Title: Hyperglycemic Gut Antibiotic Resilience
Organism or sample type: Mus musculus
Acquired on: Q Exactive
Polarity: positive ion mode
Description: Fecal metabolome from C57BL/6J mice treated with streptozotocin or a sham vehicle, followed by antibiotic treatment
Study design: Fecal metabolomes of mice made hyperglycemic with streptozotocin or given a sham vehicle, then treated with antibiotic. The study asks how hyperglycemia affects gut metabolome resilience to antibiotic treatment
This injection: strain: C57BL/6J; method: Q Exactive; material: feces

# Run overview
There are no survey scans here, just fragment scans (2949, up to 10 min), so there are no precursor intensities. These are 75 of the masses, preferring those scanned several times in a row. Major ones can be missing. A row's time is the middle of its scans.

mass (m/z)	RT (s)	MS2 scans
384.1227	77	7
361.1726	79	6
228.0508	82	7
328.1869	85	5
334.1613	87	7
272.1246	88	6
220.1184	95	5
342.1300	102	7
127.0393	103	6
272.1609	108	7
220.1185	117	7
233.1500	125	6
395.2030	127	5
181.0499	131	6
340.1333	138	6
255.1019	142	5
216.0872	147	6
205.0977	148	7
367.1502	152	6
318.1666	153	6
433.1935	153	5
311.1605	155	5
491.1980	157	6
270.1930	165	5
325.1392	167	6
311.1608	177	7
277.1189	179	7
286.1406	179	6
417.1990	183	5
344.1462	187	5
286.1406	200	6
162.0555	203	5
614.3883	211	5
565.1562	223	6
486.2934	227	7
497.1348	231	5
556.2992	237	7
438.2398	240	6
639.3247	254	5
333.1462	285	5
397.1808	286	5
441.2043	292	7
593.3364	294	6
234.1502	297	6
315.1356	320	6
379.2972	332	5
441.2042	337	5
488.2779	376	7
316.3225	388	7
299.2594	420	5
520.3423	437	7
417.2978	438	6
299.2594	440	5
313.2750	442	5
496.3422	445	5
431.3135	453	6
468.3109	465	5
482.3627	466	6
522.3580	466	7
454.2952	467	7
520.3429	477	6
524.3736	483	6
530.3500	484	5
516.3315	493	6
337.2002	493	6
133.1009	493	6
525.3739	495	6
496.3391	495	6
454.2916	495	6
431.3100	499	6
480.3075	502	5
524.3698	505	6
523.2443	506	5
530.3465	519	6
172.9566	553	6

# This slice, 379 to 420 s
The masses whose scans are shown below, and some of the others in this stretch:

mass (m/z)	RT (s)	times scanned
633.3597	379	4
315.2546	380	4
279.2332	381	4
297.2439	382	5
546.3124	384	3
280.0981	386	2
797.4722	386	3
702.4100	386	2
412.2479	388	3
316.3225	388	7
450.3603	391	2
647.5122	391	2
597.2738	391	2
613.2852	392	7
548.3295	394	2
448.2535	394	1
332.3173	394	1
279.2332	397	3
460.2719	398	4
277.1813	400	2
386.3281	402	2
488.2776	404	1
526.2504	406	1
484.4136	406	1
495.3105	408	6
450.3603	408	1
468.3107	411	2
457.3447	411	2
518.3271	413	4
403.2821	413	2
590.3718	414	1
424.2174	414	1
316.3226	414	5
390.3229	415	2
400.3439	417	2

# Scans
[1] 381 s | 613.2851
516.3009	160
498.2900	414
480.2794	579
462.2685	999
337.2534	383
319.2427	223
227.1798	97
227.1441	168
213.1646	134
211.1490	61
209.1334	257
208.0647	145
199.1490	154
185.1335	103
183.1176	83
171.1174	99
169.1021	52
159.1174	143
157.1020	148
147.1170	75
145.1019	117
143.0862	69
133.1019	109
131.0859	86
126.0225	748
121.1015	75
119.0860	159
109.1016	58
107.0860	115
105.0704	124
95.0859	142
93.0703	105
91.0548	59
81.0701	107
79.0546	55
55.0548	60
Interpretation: Tentatively 3-Sulfocholyltaurine, CC(CCC(=O)NCCS(=O)(=O)O)C1CCC2C3C(O)CC4CC(OS(=O)(=O)O)CCC4(C)C3CC(O)C12C or a related isomer (C26H45NO10S2, [M+NH4]+). Confidence 0.52. Likely class: Steroids and steroid derivatives.
Ranked candidates for C26H45NO10S2 [M+NH4]+:
- 3-Sulfocholyltaurine, CC(CCC(=O)NCCS(=O)(=O)O)C1CCC2C3C(O)CC4CC(OS(=O)(=O)O)CCC4(C)C3CC(O)C12C: 26%
- CC(CCC(=O)NCCS(=O)(=O)O)C1CCC2C3C(OS(=O)(=O)O)CC4CC(O)CCC4(C)C3CC(O)C12C: 16%
- not listed: 58%
Peaks:
- 516.3009 = C26H46NO7S+ (H3NO3S lost)
- 498.2900 = C23H48NO6S2+
- 480.2794 = C22H42NO10+
- 462.2685 = C22H40NO9+
- 227.1798 = C17H23+
- 227.1441 = C16H19O+
- 213.1646 = C16H21+
- 211.1490 = C16H19+
- 208.0647 = C7H14NO4S+
- 199.1490 = C15H19+
- 185.1335 = C14H17+
- 183.1176 = C14H15+
- 171.1174 = C13H15+
- 169.1021 = C13H13+
- 159.1174 = C12H15+
- 157.1020 = C12H13+
- 147.1170 = C11H15+
- 145.1019 = C11H13+
- 143.0862 = C11H11+
- 133.1019 = C10H13+
- 131.0859 = C10H11+
- 126.0225 = C2H8NO3S+
- 121.1015 = C9H13+
- 119.0860 = C9H11+
- 109.1016 = C8H13+
- 107.0860 = C8H11+
- 105.0704 = C8H9+
- 95.0859 = C7H11+
- 93.0703 = C7H9+
- 91.0548 = C7H7+
- 81.0701 = C6H9+
- 79.0546 = C6H7+
- 55.0548 = C4H7+

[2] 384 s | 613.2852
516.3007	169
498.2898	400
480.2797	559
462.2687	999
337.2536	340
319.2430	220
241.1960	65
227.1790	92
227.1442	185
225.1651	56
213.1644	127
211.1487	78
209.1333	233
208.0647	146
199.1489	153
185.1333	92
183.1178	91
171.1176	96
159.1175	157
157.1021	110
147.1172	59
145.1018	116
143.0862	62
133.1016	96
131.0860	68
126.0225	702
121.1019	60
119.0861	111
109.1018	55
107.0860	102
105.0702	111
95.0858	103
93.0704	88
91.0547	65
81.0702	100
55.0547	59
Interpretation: Tentatively 3-Sulfocholyltaurine, CC(CCC(=O)NCCS(=O)(=O)O)C1CCC2C3C(O)CC4CC(OS(=O)(=O)O)CCC4(C)C3CC(O)C12C or a related isomer (C26H45NO10S2, [M+NH4]+). Confidence 0.52. Likely class: Steroids and steroid derivatives.
Ranked candidates for C26H45NO10S2 [M+NH4]+:
- 3-Sulfocholyltaurine, CC(CCC(=O)NCCS(=O)(=O)O)C1CCC2C3C(O)CC4CC(OS(=O)(=O)O)CCC4(C)C3CC(O)C12C: 26%
- CC(CCC(=O)NCCS(=O)(=O)O)C1CCC2C3C(OS(=O)(=O)O)CC4CC(O)CCC4(C)C3CC(O)C12C: 16%
- not listed: 58%
Peaks:
- 516.3007 = C26H46NO7S+ (H3NO3S lost)
- 462.2687 = C22H40NO9+
- 241.1960 = C18H25+
- 227.1790 = C17H23+
- 227.1442 = C16H19O+
- 225.1651 = C17H21+
- 213.1644 = C16H21+
- 211.1487 = C16H19+
- 208.0647 = C7H14NO4S+
- 199.1489 = C15H19+
- 185.1333 = C14H17+
- 183.1178 = C14H15+
- 171.1176 = C13H15+
- 159.1175 = C12H15+
- 157.1021 = C12H13+
- 147.1172 = C11H15+
- 145.1018 = C11H13+
- 143.0862 = C11H11+
- 133.1016 = C10H13+
- 131.0860 = C10H11+
- 126.0225 = C2H8NO3S+
- 121.1019 = C9H13+
- 119.0861 = C9H11+
- 109.1018 = C8H13+
- 107.0860 = C8H11+
- 105.0702 = C8H9+
- 95.0858 = C7H11+
- 93.0704 = C7H9+
- 91.0547 = C7H7+
- 81.0702 = C6H9+
- 55.0547 = C4H7+

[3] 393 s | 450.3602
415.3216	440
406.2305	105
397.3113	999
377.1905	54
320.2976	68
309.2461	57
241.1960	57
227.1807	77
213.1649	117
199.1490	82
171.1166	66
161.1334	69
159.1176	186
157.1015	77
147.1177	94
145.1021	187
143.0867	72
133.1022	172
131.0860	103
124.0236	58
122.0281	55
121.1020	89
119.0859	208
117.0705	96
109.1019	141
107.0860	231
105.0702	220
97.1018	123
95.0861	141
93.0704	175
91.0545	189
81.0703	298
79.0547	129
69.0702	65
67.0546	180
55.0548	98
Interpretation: Ion C27H48NO4+, likely [M+NH4]+ of C27H44O4; structure open. Confidence 0.85. Likely class: Steroids and steroid derivatives.
Ranked candidates for C27H44O4 [M+NH4]+:
- 3beta,7alpha-Dihydroxy-5-cholestenoate, CC(CCCC(C)C1CCC2C3C(O)C=C4CC(O)CCC4(C)C3CCC12C)C(=O)O: 17%
- CC(CCCC(C)C1CCC2C3=CCC4CC(O)CCC4(C)C3CC(O)C21C)C(=O)O (in silico): 3%
- not listed: 80%
Peaks:
- 415.3216 = C27H43O3+ (H2O + NH3 lost)
- 397.3113 = C27H41O2+ (2 H2O + NH3 lost)
- 320.2976 = C21H38NO+
- 241.1960 = C18H25+
- 227.1807 = C17H23+
- 213.1649 = C16H21+
- 199.1490 = C15H19+
- 171.1166 = C13H15+
- 161.1334 = C12H17+
- 159.1176 = C12H15+
- 157.1015 = C12H13+
- 147.1177 = C11H15+
- 145.1021 = C11H13+
- 143.0867 = C11H11+
- 133.1022 = C10H13+
- 131.0860 = C10H11+
- 121.1020 = C9H13+
- 119.0859 = C9H11+
- 117.0705 = C9H9+
- 109.1019 = C8H13+
- 107.0860 = C8H11+
- 105.0702 = C8H9+
- 97.1018 = C7H13+
- 95.0861 = C7H11+
- 93.0704 = C7H9+
- 91.0545 = C7H7+
- 81.0703 = C6H9+
- 79.0547 = C6H7+
- 69.0702 = C5H9+
- 67.0546 = C5H7+
- 55.0548 = C4H7+

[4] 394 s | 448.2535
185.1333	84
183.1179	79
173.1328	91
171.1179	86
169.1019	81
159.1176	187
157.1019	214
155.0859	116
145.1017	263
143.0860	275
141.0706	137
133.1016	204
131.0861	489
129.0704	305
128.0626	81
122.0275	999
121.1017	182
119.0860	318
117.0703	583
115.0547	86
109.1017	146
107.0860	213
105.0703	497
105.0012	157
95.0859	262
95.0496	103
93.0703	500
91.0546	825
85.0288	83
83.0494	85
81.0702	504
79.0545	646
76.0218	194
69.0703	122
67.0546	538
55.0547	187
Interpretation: Tentative composition C25H38NO4S+. Confidence 0.53.
Peaks:
- 185.1333 = C14H17+
- 183.1179 = C14H15+
- 173.1328 = C13H17+
- 171.1179 = C13H15+
- 169.1019 = C13H13+
- 159.1176 = C12H15+
- 157.1019 = C12H13+
- 155.0859 = C12H11+
- 145.1017 = C11H13+
- 143.0860 = C11H11+
- 141.0706 = C11H9+
- 133.1016 = C10H13+
- 131.0861 = C10H11+
- 129.0704 = C10H9+
- 122.0275 = C3H8NO2S+
- 121.1017 = C9H13+
- 119.0860 = C9H11+
- 117.0703 = C9H9+
- 115.0547 = C9H7+
- 109.1017 = C8H13+
- 107.0860 = C8H11+
- 105.0703 = C8H9+
- 105.0012 = C3H5O2S+
- 95.0859 = C7H11+
- 95.0496 = C6H7O+
- 93.0703 = C7H9+
- 91.0546 = C7H7+
- 85.0288 = C4H5O2+
- 83.0494 = C5H7O+
- 81.0702 = C6H9+
- 79.0545 = C6H7+
- 76.0218 = C2H6NS+
- 69.0703 = C5H9+
- 67.0546 = C5H7+
- 55.0547 = C4H7+

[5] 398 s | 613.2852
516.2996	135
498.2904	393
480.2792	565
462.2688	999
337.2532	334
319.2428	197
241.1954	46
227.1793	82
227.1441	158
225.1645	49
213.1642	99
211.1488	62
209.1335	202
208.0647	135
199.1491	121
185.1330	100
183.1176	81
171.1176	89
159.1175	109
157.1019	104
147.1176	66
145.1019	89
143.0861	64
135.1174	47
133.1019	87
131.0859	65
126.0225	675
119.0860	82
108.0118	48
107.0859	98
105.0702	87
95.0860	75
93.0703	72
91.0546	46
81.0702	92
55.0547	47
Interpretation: Tentatively 3-Sulfocholyltaurine, CC(CCC(=O)NCCS(=O)(=O)O)C1CCC2C3C(O)CC4CC(OS(=O)(=O)O)CCC4(C)C3CC(O)C12C or a related isomer (C26H45NO10S2, [M+NH4]+). Confidence 0.52. Likely class: Steroids and steroid derivatives.
Ranked candidates for C26H45NO10S2 [M+NH4]+:
- 3-Sulfocholyltaurine, CC(CCC(=O)NCCS(=O)(=O)O)C1CCC2C3C(O)CC4CC(OS(=O)(=O)O)CCC4(C)C3CC(O)C12C: 26%
- CC(CCC(=O)NCCS(=O)(=O)O)C1CCC2C3C(OS(=O)(=O)O)CC4CC(O)CCC4(C)C3CC(O)C12C: 16%
- not listed: 58%
Peaks:
- 516.2996 = C26H46NO7S+ (H3NO3S lost)
- 498.2904 = C23H48NO6S2+
- 480.2792 = C22H42NO10+
- 462.2688 = C22H40NO9+
- 241.1954 = C18H25+
- 227.1793 = C17H23+
- 227.1441 = C16H19O+
- 225.1645 = C17H21+
- 213.1642 = C16H21+
- 211.1488 = C16H19+
- 208.0647 = C7H14NO4S+
- 199.1491 = C15H19+
- 185.1330 = C14H17+
- 183.1176 = C14H15+
- 171.1176 = C13H15+
- 159.1175 = C12H15+
- 157.1019 = C12H13+
- 147.1176 = C11H15+
- 145.1019 = C11H13+
- 143.0861 = C11H11+
- 135.1174 = C10H15+
- 133.1019 = C10H13+
- 131.0859 = C10H11+
- 126.0225 = C2H8NO3S+
- 119.0860 = C9H11+
- 108.0118 = C2H6NO2S+
- 107.0859 = C8H11+
- 105.0702 = C8H9+
- 95.0860 = C7H11+
- 93.0703 = C7H9+
- 91.0546 = C7H7+
- 81.0702 = C6H9+
- 55.0547 = C4H7+

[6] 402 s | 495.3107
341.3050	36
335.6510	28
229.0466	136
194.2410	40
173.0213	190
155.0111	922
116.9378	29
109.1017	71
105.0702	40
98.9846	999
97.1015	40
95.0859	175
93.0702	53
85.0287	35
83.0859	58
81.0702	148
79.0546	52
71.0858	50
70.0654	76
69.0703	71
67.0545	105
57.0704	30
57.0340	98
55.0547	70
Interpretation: Ion C24H48O8P+, likely [M+H]+ of C24H47O8P; structure open. Confidence 0.98. Likely class: Glycerophospholipids.
Peaks:
- 229.0466 = C6H14O7P+
- 173.0213 = C3H10O6P+
- 155.0111 = C3H8O5P+
- 109.1017 = C8H13+
- 98.9846 = H4O4P+
- 95.0859 = C7H11+
- 93.0702 = C7H9+
- 83.0859 = C6H11+
- 81.0702 = C6H9+
- 79.0546 = C6H7+
- 71.0858 = C5H11+
- 69.0703 = C5H9+
- 67.0545 = C5H7+
- 57.0340 = C3H5O+
- 55.0547 = C4H7+

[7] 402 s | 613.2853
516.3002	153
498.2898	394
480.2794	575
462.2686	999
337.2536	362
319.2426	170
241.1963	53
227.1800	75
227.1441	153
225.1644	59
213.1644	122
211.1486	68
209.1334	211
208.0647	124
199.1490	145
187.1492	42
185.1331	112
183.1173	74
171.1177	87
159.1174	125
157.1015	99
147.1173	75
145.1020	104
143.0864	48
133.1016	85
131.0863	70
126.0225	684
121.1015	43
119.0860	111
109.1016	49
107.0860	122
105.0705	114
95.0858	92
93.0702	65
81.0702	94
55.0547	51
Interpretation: Tentatively 3-Sulfocholyltaurine, CC(CCC(=O)NCCS(=O)(=O)O)C1CCC2C3C(O)CC4CC(OS(=O)(=O)O)CCC4(C)C3CC(O)C12C or a related isomer (C26H45NO10S2, [M+NH4]+). Confidence 0.52.
Ranked candidates for C26H45NO10S2 [M+NH4]+:
- 3-Sulfocholyltaurine, CC(CCC(=O)NCCS(=O)(=O)O)C1CCC2C3C(O)CC4CC(OS(=O)(=O)O)CCC4(C)C3CC(O)C12C: 26%
- CC(CCC(=O)NCCS(=O)(=O)O)C1CCC2C3C(OS(=O)(=O)O)CC4CC(O)CCC4(C)C3CC(O)C12C: 16%
- not listed: 58%
Peaks:
- 516.3002 = C26H46NO7S+ (H3NO3S lost)
- 462.2686 = C22H40NO9+
- 241.1963 = C18H25+
- 227.1800 = C17H23+
- 227.1441 = C16H19O+
- 225.1644 = C17H21+
- 213.1644 = C16H21+
- 211.1486 = C16H19+
- 208.0647 = C7H14NO4S+
- 199.1490 = C15H19+
- 187.1492 = C14H19+
- 185.1331 = C14H17+
- 183.1173 = C14H15+
- 171.1177 = C13H15+
- 159.1174 = C12H15+
- 157.1015 = C12H13+
- 147.1173 = C11H15+
- 145.1020 = C11H13+
- 143.0864 = C11H11+
- 133.1016 = C10H13+
- 131.0863 = C10H11+
- 126.0225 = C2H8NO3S+
- 121.1015 = C9H13+
- 119.0860 = C9H11+
- 109.1016 = C8H13+
- 107.0860 = C8H11+
- 105.0705 = C8H9+
- 95.0858 = C7H11+
- 93.0702 = C7H9+
- 81.0702 = C6H9+
- 55.0547 = C4H7+

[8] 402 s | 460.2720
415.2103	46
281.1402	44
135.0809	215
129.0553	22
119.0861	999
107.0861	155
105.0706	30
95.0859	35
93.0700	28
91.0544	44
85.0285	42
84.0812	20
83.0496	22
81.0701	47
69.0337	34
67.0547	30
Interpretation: Tentative composition C26H38NO6+. This scan alone may not settle the call. Confidence 0.69.
Peaks:
- 415.2103 = C24H31O6+ (C2H7N lost)
- 281.1402 = C15H21O5+
- 135.0809 = C9H11O+
- 119.0861 = C9H11+
- 107.0861 = C8H11+
- 91.0544 = C7H7+
- 85.0285 = C4H5O2+
- 81.0701 = C6H9+

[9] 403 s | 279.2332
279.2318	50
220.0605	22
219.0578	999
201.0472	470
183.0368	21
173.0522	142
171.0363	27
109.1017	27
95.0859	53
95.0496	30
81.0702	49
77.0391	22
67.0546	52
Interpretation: Ion formula C18H31O2+; adduct and structure open. This scan alone may not settle the call.

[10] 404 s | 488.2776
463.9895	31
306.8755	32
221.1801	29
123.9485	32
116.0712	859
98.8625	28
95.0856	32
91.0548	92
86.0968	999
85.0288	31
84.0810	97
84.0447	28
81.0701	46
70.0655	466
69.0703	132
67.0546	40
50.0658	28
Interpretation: Ion C26H38N3O6+, likely [M+H]+ of C26H37N3O6; structure open. Confidence 0.80.
Ranked candidates for C26H37N3O6 [M+H]+:
- CCC(C)C(NC(=O)C(=O)Cc1ccccc1)C(=O)NC(C(=O)N1CCCC1C(=O)O)C(C)CC (in silico): 9%
- CCC(C)C(NC(=O)C(CC(C)C)NC(=O)C(=O)Cc1ccccc1)C(=O)N1CCCC1C(=O)O (in silico): 3%
- not listed: 88%
Peaks:
- 116.0712 = C5H10NO2+
- 91.0548 = C7H7+
- 86.0968 = C5H12N+
- 84.0810 = C5H10N+
- 81.0701 = C6H9+
- 70.0655 = C4H8N+
- 69.0703 = C5H9+
- 67.0546 = C5H7+

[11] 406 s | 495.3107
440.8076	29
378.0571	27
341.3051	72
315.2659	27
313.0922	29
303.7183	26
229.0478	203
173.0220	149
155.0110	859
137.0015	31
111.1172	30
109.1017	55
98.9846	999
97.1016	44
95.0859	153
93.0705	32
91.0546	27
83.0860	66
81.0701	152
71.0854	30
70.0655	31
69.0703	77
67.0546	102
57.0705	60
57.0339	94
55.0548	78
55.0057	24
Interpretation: Ion C24H48O8P+, likely [M+H]+ of C24H47O8P; structure open. Confidence 0.98. Likely class: Glycerophospholipids.
Peaks:
- 341.3051 = C21H41O3+
- 229.0478 = C6H14O7P+
- 173.0220 = C3H10O6P+
- 155.0110 = C3H8O5P+
- 109.1017 = C8H13+
- 98.9846 = H4O4P+
- 97.1016 = C7H13+
- 95.0859 = C7H11+
- 83.0860 = C6H11+
- 81.0701 = C6H9+
- 69.0703 = C5H9+
- 67.0546 = C5H7+
- 57.0705 = C4H9+
- 57.0339 = C3H5O+
- 55.0548 = C4H7+

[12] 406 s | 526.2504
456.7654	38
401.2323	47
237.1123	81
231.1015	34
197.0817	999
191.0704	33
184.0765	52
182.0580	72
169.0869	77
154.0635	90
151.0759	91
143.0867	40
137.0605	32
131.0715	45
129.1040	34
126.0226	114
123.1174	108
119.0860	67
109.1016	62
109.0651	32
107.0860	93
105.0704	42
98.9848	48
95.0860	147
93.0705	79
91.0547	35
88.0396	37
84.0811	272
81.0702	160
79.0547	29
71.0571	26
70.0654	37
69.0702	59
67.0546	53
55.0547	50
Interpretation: Tentative composition C26H40NO8S+. Confidence 0.59.
Ranked candidates for C26H39NO8S [M+H]+:
- COc1c(O)c(C)c(CC=C(C)CCC=C(C)CCC=C(C)C(=O)NCCS(=O)(=O)O)c(O)c1OC (in silico): 20%
- not listed: 80%
Peaks:
- 401.2323 = C24H33O5+
- 237.1123 = C13H17O4+
- 197.0817 = C10H13O4+
- 184.0765 = C12H10NO+
- 169.0869 = C9H13O3+
- 151.0759 = C9H11O2+
- 143.0867 = C11H11+
- 131.0715 = C6H11O3+
- 126.0226 = C2H8NO3S+
- 123.1174 = C9H15+
- 119.0860 = C9H11+
- 109.1016 = C8H13+
- 107.0860 = C8H11+
- 105.0704 = C8H9+
- 95.0860 = C7H11+
- 93.0705 = C7H9+
- 84.0811 = C5H10N+
- 81.0702 = C6H9+
- 69.0702 = C5H9+
- 67.0546 = C5H7+
- 55.0547 = C4H7+

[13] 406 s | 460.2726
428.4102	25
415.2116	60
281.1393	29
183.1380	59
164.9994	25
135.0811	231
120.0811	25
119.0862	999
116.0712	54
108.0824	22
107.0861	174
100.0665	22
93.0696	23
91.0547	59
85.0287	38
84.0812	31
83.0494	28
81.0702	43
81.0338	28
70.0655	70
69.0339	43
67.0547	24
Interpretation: Tentative composition C26H38NO6+. This scan alone may not settle the call. Confidence 0.63.
Peaks:
- 415.2116 = C24H31O6+ (C2H7N lost)
- 183.1380 = C11H19O2+
- 135.0811 = C9H11O+
- 119.0862 = C9H11+
- 107.0861 = C8H11+
- 91.0547 = C7H7+
- 81.0702 = C6H9+
- 69.0339 = C4H5O+

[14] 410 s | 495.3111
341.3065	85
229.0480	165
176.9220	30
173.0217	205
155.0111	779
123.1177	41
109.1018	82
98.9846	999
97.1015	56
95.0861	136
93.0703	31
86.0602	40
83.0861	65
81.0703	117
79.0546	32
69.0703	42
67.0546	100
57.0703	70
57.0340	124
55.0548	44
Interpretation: Ion C24H48O8P+, likely [M+H]+ of C24H47O8P; structure open. Confidence 0.99. Likely class: Glycerophospholipids.
Peaks:
- 341.3065 = C21H41O3+
- 229.0480 = C6H14O7P+
- 173.0217 = C3H10O6P+
- 155.0111 = C3H8O5P+
- 123.1177 = C9H15+
- 109.1018 = C8H13+
- 98.9846 = H4O4P+
- 97.1015 = C7H13+
- 95.0861 = C7H11+
- 83.0861 = C6H11+
- 81.0703 = C6H9+
- 69.0703 = C5H9+
- 67.0546 = C5H7+
- 57.0703 = C4H9+
- 57.0340 = C3H5O+
- 55.0548 = C4H7+

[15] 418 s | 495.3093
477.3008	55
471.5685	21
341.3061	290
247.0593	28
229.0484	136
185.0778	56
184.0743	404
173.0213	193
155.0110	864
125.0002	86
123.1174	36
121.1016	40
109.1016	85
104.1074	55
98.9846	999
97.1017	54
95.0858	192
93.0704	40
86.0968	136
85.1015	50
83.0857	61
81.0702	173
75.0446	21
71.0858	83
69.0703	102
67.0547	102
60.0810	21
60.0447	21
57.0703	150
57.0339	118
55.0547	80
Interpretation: By mass alone: 109.1016 C8H13+, 104.1074 C5H14NO+, 97.1017 C7H13+, 95.0858 C7H11+, 86.0968 C5H12N+, 85.1015 C6H13+, 83.0857 C6H11+, 81.0702 C6H9+, 71.0858 C5H11+, 69.0703 C5H9+, 67.0547 C5H7+, 57.0703 C4H9+, 57.0339 C3H5O+, 55.0547 C4H7+. Formula: undetermined. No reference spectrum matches.

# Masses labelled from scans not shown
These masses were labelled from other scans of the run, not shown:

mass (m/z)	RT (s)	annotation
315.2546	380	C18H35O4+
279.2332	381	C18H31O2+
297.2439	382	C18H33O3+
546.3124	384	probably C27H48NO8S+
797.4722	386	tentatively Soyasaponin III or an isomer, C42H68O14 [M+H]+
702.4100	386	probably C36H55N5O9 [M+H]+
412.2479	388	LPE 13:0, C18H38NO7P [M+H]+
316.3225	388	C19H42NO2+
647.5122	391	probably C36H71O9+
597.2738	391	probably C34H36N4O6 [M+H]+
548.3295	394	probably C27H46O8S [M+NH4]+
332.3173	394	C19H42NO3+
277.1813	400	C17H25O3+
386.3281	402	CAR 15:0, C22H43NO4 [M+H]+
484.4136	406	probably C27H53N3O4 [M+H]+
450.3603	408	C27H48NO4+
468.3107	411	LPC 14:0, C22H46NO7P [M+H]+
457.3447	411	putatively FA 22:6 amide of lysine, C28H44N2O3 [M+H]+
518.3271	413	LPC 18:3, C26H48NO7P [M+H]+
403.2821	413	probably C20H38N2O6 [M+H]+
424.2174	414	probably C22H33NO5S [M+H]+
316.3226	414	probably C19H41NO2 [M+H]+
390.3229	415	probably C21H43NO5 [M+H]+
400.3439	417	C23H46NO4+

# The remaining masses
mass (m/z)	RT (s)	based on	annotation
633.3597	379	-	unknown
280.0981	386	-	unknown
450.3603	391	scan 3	probably C27H44O4 [M+NH4]+
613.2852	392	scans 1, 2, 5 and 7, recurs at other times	tentatively 3-Sulfocholyltaurine or an isomer, C26H45NO10S2 [M+NH4]+ (perhaps background, or a peak's tail)
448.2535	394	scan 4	tentatively C25H38NO4S+
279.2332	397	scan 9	probably C18H31O2+
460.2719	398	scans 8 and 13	tentatively C26H38NO6+
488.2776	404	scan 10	probably C26H37N3O6 [M+H]+
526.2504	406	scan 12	tentatively C26H40NO8S+
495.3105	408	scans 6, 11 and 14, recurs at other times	probably C24H47O8P [M+H]+ (perhaps background, or a peak's tail)
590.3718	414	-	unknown